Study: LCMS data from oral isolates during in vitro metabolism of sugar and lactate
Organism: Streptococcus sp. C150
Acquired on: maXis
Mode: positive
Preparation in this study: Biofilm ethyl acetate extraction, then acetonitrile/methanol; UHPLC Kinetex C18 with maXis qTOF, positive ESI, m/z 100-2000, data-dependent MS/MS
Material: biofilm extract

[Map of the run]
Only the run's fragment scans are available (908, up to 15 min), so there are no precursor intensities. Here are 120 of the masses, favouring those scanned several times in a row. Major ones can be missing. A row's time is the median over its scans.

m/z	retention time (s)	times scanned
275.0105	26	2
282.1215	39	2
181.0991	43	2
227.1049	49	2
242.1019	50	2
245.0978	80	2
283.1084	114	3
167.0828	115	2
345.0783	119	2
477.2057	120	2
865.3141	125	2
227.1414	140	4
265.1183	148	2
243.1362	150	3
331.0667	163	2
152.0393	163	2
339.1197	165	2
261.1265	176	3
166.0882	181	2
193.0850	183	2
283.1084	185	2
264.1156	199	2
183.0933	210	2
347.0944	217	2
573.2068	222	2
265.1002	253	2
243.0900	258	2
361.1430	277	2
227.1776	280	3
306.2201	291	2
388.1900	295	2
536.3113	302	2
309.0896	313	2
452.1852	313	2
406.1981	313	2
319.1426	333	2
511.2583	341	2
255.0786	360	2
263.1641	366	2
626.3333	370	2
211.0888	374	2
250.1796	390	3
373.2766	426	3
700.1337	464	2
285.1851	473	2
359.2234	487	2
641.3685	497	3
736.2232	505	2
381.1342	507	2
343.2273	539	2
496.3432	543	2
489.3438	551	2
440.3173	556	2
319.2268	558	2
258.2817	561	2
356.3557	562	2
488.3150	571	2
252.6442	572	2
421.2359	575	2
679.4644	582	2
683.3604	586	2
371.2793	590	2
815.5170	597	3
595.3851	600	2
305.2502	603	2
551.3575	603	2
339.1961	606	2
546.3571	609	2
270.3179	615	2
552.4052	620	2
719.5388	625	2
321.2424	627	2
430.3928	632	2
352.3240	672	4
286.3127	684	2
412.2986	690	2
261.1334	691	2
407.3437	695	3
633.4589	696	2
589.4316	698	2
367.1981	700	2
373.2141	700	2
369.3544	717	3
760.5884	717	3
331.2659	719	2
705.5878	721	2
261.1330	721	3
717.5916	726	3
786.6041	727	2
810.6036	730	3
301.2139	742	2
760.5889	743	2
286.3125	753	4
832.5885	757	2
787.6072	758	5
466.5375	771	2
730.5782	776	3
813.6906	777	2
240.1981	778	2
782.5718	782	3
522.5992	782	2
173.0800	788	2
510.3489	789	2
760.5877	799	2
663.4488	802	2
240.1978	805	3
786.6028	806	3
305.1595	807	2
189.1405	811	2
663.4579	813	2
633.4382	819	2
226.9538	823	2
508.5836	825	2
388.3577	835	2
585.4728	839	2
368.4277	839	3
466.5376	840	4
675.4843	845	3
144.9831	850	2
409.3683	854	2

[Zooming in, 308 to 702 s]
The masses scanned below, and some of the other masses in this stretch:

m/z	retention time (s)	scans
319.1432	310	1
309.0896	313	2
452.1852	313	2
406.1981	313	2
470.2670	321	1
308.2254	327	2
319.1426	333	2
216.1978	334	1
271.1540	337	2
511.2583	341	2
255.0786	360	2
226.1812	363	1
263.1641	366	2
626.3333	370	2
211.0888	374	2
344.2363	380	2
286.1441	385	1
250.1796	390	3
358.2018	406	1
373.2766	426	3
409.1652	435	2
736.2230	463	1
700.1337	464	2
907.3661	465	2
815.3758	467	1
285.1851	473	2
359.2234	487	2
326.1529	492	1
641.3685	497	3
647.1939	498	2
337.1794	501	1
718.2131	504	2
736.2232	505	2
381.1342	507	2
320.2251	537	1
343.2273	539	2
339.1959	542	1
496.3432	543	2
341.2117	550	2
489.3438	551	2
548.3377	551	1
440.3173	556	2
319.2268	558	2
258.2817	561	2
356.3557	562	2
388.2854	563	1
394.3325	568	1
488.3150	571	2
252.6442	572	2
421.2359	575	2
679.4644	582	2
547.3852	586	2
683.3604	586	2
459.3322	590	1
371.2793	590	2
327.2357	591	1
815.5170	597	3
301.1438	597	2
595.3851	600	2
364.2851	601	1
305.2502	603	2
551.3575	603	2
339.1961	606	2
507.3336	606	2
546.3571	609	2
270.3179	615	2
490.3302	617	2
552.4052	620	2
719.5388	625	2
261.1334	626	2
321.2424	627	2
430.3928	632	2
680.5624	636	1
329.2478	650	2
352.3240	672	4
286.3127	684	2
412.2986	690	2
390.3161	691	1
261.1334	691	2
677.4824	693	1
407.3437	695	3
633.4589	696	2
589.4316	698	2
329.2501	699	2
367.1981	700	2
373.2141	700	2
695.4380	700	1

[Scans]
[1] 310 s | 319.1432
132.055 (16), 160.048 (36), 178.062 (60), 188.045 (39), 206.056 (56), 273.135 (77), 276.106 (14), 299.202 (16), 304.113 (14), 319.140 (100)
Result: Losses from the precursor: CH2O2 to 273.135. Formula candidates: C15H19N4O4+, score 0.13. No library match.

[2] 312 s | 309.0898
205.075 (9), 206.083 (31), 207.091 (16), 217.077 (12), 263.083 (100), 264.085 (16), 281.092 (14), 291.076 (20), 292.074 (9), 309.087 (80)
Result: Likely Flazin, O=C(O)c1cc2c([nH]c3ccccc32)c(-c2ccc(CO)o2)n1 (C17H12N2O4, [M+H]+). Estimated probability 0.78. Class: Harmala alkaloids.
Peak formulas, by exact mass: 309.087 precursor; 291.076 C17H11N2O3+ loss of H2O; 281.092 C16H13N2O3+ loss of CO; 263.083 C16H11N2O2+ loss of CH2O2; 217.077 C15H9N2+ loss of C2H4O4; 207.091 C14H11N2+; 205.075 C14H9N2+
Chance of each structure for C17H12N2O4 [M+H]+: Flazin, O=C(O)c1cc2c([nH]c3ccccc32)c(-c2ccc(CO)o2)n1 (0.78); something else (0.22)

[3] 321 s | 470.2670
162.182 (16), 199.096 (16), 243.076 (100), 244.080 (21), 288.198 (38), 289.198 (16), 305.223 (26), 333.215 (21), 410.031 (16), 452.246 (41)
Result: Tentative composition C26H36N3O5+. This ion alone may not settle the call. Estimated probability 0.60.
Peak formulas, by exact mass: 333.215 C19H29N2O3+; 288.198 C18H26NO2+; 243.076 C13H11N2O3+; 199.096 C10H15O4+

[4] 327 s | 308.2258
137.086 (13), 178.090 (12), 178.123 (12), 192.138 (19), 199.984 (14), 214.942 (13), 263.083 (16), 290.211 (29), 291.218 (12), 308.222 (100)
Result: Tentative composition C18H30NO3+. A better scan would help confirm this.

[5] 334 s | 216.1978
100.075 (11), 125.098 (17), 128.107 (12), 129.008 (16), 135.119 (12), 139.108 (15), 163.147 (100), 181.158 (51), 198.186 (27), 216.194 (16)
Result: Tentative composition C12H26NO2+. Estimated probability 0.89.
Peak formulas, by exact mass: 216.194 precursor; 198.186 C12H24NO+ loss of H2O; 181.158 C12H21O+ loss of H2O + NH3; 163.147 C12H19+ loss of 2 H2O + NH3; 128.107 C7H14NO+ loss of C5H12O; 100.075 C5H10NO+

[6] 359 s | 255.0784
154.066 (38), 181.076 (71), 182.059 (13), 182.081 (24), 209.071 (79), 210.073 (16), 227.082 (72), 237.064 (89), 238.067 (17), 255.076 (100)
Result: Likely formula C14H10N2O3 ([M+H]+, ion C14H11N2O3+). Estimated probability 0.93.
Peak formulas, by exact mass: 255.076 precursor; 237.064 C14H9N2O2+ loss of H2O; 227.082 C13H11N2O2+ loss of CO; 209.071 C13H9N2O+ loss of CH2O2; 182.059 C12H8NO+ loss of C2H3NO2; 181.076 C12H9N2+ loss of C2H2O3; 154.066 C11H8N+
Chance of each structure for C14H10N2O3 [M+H]+: 9H-Pyrido(3,4-b)indole-3-carboxylic acid, 1-acetyl-, CC(=O)c1nc(C(=O)O)cc2c1[nH]c1ccccc12 (0.09); O=C(O)c1cc2c([nH]c3ccccc32)c(C=CO)n1 (in silico) (0.08); something else (0.83)

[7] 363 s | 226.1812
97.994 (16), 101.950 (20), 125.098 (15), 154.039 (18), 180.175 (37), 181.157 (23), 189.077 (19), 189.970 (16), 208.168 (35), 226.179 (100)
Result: Tentative composition C13H24NO2+. Much of the strong signal is not assigned to this ion.

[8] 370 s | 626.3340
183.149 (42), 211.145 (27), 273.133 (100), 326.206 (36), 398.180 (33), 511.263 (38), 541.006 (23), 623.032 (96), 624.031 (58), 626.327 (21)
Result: Likely formula C31H43N7O7 ([M+H]+, ion C31H44N7O7+). A better scan would help confirm this. Estimated probability 0.89.
Peak formulas, by exact mass: 626.327 precursor; 211.145 C11H19N2O2+; 183.149 C10H19N2O+

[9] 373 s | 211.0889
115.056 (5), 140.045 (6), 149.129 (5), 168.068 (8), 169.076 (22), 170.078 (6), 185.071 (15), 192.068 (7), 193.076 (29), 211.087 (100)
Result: Likely formula C13H10N2O ([M+H]+, ion C13H11N2O+). Estimated probability 0.82.
Peak formulas, by exact mass: 211.087 precursor; 193.076 C13H9N2+ loss of H2O; 185.071 C11H9N2O+ loss of C2H2; 169.076 C11H9N2+ loss of C2H2O
Chance of each structure for C13H10N2O [M+H]+: 1-acetyl beta carboline, CC(=O)c1nccc2c1[nH]c1ccccc12 (0.31); something else (0.69)

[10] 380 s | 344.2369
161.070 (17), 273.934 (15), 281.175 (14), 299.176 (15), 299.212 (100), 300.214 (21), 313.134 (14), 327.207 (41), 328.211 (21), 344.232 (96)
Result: Losses from the precursor: NH3 to 327.207, CH3NO to 299.212, C2H7N to 299.176. Formula candidates: C20H30N3O2+, score 0.41; C17H34N3O2S+, score 0.22. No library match.

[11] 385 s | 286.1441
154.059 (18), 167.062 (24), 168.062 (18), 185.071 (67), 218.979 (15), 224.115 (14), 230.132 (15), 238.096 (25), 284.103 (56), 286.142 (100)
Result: Tentative composition C15H21NNaO3+. This ion alone may not settle the call. Much of the strong signal is not assigned to this ion.

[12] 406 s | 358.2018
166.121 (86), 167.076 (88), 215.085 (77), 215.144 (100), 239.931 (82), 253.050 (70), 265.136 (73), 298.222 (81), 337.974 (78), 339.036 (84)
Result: Tentative composition C21H28NO4+. Much of the strong signal is not assigned to this ion.

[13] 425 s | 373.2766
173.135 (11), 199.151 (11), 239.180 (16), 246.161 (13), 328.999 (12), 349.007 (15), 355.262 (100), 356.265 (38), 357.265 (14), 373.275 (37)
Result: Likely formula C24H36O3 ([M+H]+, ion C24H37O3+). Estimated probability 0.70.
Peak formulas, by exact mass: 373.275 precursor; 355.262 C24H35O2+ loss of H2O; 239.180 C18H23+

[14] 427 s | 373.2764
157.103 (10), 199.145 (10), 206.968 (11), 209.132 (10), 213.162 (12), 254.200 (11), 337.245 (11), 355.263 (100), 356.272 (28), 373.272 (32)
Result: Composition C24H37O3+; not identified further. Estimated probability 0.98.
Peak formulas, by exact mass: 373.272 precursor; 355.263 C24H35O2+ loss of H2O; 213.162 C16H21+

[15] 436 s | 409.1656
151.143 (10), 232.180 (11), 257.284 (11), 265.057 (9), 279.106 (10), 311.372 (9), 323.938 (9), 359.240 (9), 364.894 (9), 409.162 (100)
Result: Tentative composition C22H26NaO6+. This ion alone may not settle the call.

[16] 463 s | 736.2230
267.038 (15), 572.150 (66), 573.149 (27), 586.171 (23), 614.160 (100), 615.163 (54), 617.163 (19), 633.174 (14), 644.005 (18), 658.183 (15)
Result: Formula candidates: C37H38NO15+, score 0.09. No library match.

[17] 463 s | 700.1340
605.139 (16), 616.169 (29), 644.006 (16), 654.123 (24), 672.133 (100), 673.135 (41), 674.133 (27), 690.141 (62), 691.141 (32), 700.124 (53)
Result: Losses from the precursor: CO to 672.133, CH2O2 to 654.123. No confident formula. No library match.

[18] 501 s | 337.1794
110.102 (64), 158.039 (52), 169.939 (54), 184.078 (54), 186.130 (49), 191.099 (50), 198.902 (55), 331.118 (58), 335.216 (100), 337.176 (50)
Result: Tentative composition C20H26NaO3+. This ion alone may not settle the call. Much of the strong signal is not assigned to this ion.

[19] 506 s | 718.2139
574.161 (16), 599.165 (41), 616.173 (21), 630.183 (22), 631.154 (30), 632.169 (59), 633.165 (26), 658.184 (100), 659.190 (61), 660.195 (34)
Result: Losses from the precursor: C2H4O2 to 658.184. No confident formula. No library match.

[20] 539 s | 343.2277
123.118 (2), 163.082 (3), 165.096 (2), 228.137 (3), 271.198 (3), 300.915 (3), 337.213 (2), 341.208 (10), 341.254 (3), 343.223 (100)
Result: Tentative composition C20H32NaO3+. This ion alone may not settle the call.

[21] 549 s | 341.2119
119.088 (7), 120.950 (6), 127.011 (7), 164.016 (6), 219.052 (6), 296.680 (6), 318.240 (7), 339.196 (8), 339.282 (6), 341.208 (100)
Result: Tentative composition C22H29O3+. A better scan would help confirm this.

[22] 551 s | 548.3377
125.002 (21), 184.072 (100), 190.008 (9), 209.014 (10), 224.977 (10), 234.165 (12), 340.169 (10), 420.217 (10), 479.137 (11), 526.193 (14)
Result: Tentative composition C27H51NO8P+. Estimated probability 0.60.
Peak formulas, by exact mass: 420.217 C19H35NO7P+; 224.977 C5H6O8P+; 184.072 C5H15NO4P+
Chance of each structure for C27H51NO8P [M]+: CIML D, CC1CCCCCCCCCCCCC(O)C2OC2C(OP(=O)(O)OCC[N+](C)(C)C)C=CC=C(O)O1 (0.14); something else (0.86)

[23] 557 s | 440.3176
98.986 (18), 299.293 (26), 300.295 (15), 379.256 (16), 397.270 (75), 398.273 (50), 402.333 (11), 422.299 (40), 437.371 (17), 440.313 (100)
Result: Losses from the precursor: C2H8NO4P to 299.293. No confident formula. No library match.

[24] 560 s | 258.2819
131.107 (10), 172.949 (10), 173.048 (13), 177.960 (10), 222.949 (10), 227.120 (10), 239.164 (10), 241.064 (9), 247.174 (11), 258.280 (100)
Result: Tentative composition C16H36NO+. A better scan would help confirm this.

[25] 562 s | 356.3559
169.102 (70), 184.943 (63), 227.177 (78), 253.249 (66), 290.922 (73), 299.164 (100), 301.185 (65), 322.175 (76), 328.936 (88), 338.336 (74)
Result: Tentative composition C22H46NO2+. A better scan would help confirm this.

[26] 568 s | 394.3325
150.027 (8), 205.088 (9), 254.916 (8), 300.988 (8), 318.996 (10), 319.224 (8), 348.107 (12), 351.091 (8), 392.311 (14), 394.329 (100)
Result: Tentative composition C22H45NNaO3+. This ion alone may not settle the call.

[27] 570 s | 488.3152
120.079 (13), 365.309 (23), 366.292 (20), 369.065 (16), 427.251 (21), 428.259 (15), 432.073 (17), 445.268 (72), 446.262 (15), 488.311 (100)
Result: Composition C23H48NNaO6P+; not identified further. A better scan would help confirm this.

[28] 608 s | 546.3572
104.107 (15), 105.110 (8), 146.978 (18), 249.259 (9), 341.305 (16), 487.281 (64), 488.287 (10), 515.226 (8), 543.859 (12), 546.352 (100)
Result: Tentative composition C26H54NNaO7P+. Estimated probability 0.69. Class: Glycerophospholipids.
Peak formulas, by exact mass: 546.352 precursor; 487.281 C23H45NaO7P+ loss of C3H9N; 341.305 C21H41O3+; 249.259 C18H33+; 104.107 C5H14NO+

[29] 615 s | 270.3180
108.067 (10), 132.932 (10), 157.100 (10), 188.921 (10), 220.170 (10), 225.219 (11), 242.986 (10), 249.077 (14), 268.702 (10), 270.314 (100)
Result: Tentative composition C18H40N+. A better scan would help confirm this.

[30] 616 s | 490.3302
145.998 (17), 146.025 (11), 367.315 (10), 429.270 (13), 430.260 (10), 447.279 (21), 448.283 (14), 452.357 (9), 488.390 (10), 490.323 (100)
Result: Composition C23H50NNaO6P+; not identified further. A better scan would help confirm this.

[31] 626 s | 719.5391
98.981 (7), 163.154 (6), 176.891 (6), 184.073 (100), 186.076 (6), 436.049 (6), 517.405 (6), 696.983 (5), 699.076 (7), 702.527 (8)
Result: Tentatively the lipid PC 30:2 (C38H72NO8P, [M+NH4]+). Estimated probability 0.58.
Peak formulas, by exact mass: 184.073 C5H15NO4P+

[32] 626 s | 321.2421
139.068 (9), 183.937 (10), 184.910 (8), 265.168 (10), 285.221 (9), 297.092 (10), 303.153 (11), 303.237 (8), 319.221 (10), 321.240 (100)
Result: Tentative composition C20H33O3+. A better scan would help confirm this.

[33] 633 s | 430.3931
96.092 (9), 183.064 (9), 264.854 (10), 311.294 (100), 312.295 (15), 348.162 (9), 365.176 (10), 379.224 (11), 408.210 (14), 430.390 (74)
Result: Tentative composition C25H52NO4+. A better scan would help confirm this. Estimated probability 0.70.
Peak formulas, by exact mass: 430.390 precursor; 311.294 C20H39O2+

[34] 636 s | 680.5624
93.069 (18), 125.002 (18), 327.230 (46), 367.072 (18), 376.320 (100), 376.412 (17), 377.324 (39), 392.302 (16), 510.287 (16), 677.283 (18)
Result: Formula candidates: C37H79NO7P+, score 0.16. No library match.

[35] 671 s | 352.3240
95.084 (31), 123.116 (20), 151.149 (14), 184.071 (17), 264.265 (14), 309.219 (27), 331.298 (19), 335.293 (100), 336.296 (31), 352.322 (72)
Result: Tentative composition C22H42NO2+.

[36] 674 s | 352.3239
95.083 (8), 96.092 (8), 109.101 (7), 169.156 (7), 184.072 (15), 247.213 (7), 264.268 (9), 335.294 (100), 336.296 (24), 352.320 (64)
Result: Tentative composition C22H42NO2+. Estimated probability 0.60.
Peak formulas, by exact mass: 352.320 precursor; 335.294 C22H39O2+ loss of NH3; 264.268 C18H34N+ loss of C4H8O2; 169.156 C11H21O+; 109.101 C8H13+

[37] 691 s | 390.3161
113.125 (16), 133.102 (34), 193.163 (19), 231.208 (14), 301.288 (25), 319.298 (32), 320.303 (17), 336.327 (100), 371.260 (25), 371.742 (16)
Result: No confident formula. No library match.

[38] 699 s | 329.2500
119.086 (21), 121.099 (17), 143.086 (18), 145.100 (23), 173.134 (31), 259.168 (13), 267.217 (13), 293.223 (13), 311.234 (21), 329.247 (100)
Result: Composition C22H33O2+; not identified further. Estimated probability 0.98.
Peak formulas, by exact mass: 329.247 precursor; 311.234 C22H31O+ loss of H2O; 293.223 C22H29+ loss of 2 H2O; 259.168 C17H23O2+ loss of C5H10; 173.134 C13H17+; 145.100 C11H13+; 143.086 C11H11+; 119.086 C9H11+

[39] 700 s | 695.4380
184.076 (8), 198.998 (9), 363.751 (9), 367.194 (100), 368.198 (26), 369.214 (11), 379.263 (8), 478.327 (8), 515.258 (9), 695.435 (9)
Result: No confident formula. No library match.

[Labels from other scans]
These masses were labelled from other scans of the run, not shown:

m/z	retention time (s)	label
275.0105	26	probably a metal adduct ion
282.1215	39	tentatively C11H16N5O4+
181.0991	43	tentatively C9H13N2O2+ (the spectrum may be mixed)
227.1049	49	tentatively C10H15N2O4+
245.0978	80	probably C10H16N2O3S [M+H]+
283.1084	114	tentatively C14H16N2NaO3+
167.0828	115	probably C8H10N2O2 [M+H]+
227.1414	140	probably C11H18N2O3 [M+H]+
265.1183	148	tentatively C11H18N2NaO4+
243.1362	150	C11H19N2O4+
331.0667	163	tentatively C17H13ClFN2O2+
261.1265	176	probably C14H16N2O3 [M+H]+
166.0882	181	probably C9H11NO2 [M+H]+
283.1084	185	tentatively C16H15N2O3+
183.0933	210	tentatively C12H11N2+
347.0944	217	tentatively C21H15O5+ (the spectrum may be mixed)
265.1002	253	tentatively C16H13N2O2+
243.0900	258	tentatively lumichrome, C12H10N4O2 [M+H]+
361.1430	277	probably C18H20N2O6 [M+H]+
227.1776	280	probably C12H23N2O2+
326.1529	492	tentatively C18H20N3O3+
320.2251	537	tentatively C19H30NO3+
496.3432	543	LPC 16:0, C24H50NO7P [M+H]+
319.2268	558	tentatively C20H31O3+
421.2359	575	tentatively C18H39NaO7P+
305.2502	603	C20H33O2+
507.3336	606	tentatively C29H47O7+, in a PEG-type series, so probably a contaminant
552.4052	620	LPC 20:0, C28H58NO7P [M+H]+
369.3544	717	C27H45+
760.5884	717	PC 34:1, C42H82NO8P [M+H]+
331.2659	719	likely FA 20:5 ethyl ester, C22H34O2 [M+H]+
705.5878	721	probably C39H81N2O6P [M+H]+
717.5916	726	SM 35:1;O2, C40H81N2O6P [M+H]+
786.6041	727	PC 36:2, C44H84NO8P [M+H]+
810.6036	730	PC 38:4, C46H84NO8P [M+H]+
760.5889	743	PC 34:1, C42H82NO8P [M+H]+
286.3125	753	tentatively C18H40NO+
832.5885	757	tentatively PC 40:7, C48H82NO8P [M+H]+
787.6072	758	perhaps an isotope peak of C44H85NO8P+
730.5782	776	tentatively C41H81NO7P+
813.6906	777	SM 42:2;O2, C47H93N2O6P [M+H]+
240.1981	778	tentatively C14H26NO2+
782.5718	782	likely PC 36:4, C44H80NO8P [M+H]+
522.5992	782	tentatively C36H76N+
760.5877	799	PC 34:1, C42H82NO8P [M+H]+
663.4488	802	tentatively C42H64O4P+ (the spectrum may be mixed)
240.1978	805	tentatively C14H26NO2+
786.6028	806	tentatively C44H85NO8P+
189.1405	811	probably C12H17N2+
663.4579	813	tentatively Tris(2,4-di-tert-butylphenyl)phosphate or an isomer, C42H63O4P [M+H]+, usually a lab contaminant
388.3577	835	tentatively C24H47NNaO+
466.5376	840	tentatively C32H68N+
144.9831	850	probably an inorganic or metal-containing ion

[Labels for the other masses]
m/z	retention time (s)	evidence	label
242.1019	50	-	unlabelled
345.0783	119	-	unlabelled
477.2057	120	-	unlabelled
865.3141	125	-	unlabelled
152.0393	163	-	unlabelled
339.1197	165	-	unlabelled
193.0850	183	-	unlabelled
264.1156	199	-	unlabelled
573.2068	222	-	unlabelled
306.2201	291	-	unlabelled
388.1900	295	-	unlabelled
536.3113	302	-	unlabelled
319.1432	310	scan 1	unlabelled
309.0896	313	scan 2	likely Flazin, C17H12N2O4 [M+H]+
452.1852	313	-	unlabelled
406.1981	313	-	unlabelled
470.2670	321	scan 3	tentatively C26H36N3O5+
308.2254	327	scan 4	tentatively C18H30NO3+
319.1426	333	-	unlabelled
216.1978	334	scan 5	tentatively C12H26NO2+
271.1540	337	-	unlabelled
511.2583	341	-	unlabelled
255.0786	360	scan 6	probably C14H10N2O3 [M+H]+
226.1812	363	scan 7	tentatively C13H24NO2+ (the spectrum may be mixed)
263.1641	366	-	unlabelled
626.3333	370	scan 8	probably C31H43N7O7 [M+H]+
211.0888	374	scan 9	probably C13H10N2O [M+H]+
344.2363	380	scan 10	unlabelled
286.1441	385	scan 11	tentatively C15H21NNaO3+ (the spectrum may be mixed)
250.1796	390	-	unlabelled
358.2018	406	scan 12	tentatively C21H28NO4+ (the spectrum may be mixed)
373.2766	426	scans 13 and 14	probably C24H36O3 [M+H]+
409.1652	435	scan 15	tentatively C22H26NaO6+
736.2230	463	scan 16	unlabelled
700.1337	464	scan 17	unlabelled
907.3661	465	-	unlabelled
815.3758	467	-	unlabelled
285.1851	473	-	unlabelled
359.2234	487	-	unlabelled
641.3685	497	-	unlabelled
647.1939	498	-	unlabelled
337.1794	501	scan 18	tentatively C20H26NaO3+ (the spectrum may be mixed)
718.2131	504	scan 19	unlabelled
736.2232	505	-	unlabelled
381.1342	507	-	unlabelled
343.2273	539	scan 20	tentatively C20H32NaO3+
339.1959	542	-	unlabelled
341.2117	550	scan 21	tentatively C22H29O3+
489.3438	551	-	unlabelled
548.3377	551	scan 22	tentatively C27H51NO8P+
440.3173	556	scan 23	unlabelled
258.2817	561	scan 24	tentatively C16H36NO+
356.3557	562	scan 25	tentatively C22H46NO2+
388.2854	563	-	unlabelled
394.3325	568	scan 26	tentatively C22H45NNaO3+
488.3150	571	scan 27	probably C23H48NNaO6P+
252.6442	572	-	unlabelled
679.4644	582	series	likely a PEG-type polymer or detergent, in a series with steps of C2H4O
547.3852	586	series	likely a PEG-type polymer or detergent, in a series with steps of C2H4O
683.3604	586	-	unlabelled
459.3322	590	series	likely a PEG-type polymer or detergent, in a series with steps of C2H4O
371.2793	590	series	likely a PEG-type polymer or detergent, in a series with steps of C2H4O
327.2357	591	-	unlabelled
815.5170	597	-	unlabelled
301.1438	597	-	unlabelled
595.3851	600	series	likely a PEG-type polymer or detergent, in a series with steps of C2H4O
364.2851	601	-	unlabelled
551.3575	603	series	likely a PEG-type polymer or detergent, in a series with steps of C2H4O
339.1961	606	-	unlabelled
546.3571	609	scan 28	tentatively C26H54NNaO7P+
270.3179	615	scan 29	tentatively C18H40N+
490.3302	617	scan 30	probably C23H50NNaO6P+
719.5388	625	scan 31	tentatively PC 30:2, C38H72NO8P [M+NH4]+
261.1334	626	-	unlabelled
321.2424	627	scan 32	tentatively C20H33O3+
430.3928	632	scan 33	tentatively C25H52NO4+
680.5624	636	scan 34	unlabelled
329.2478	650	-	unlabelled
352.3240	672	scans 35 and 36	tentatively C22H42NO2+
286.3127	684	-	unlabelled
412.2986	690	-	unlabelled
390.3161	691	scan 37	unlabelled
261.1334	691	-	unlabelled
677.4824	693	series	likely a PEG-type polymer or detergent, in a series with steps of C2H4O
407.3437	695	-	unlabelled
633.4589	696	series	likely a PEG-type polymer or detergent, in a series with steps of C2H4O
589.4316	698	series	likely a PEG-type polymer or detergent, in a series with steps of C2H4O
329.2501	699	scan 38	C22H33O2+
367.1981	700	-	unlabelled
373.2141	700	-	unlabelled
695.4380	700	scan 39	unlabelled
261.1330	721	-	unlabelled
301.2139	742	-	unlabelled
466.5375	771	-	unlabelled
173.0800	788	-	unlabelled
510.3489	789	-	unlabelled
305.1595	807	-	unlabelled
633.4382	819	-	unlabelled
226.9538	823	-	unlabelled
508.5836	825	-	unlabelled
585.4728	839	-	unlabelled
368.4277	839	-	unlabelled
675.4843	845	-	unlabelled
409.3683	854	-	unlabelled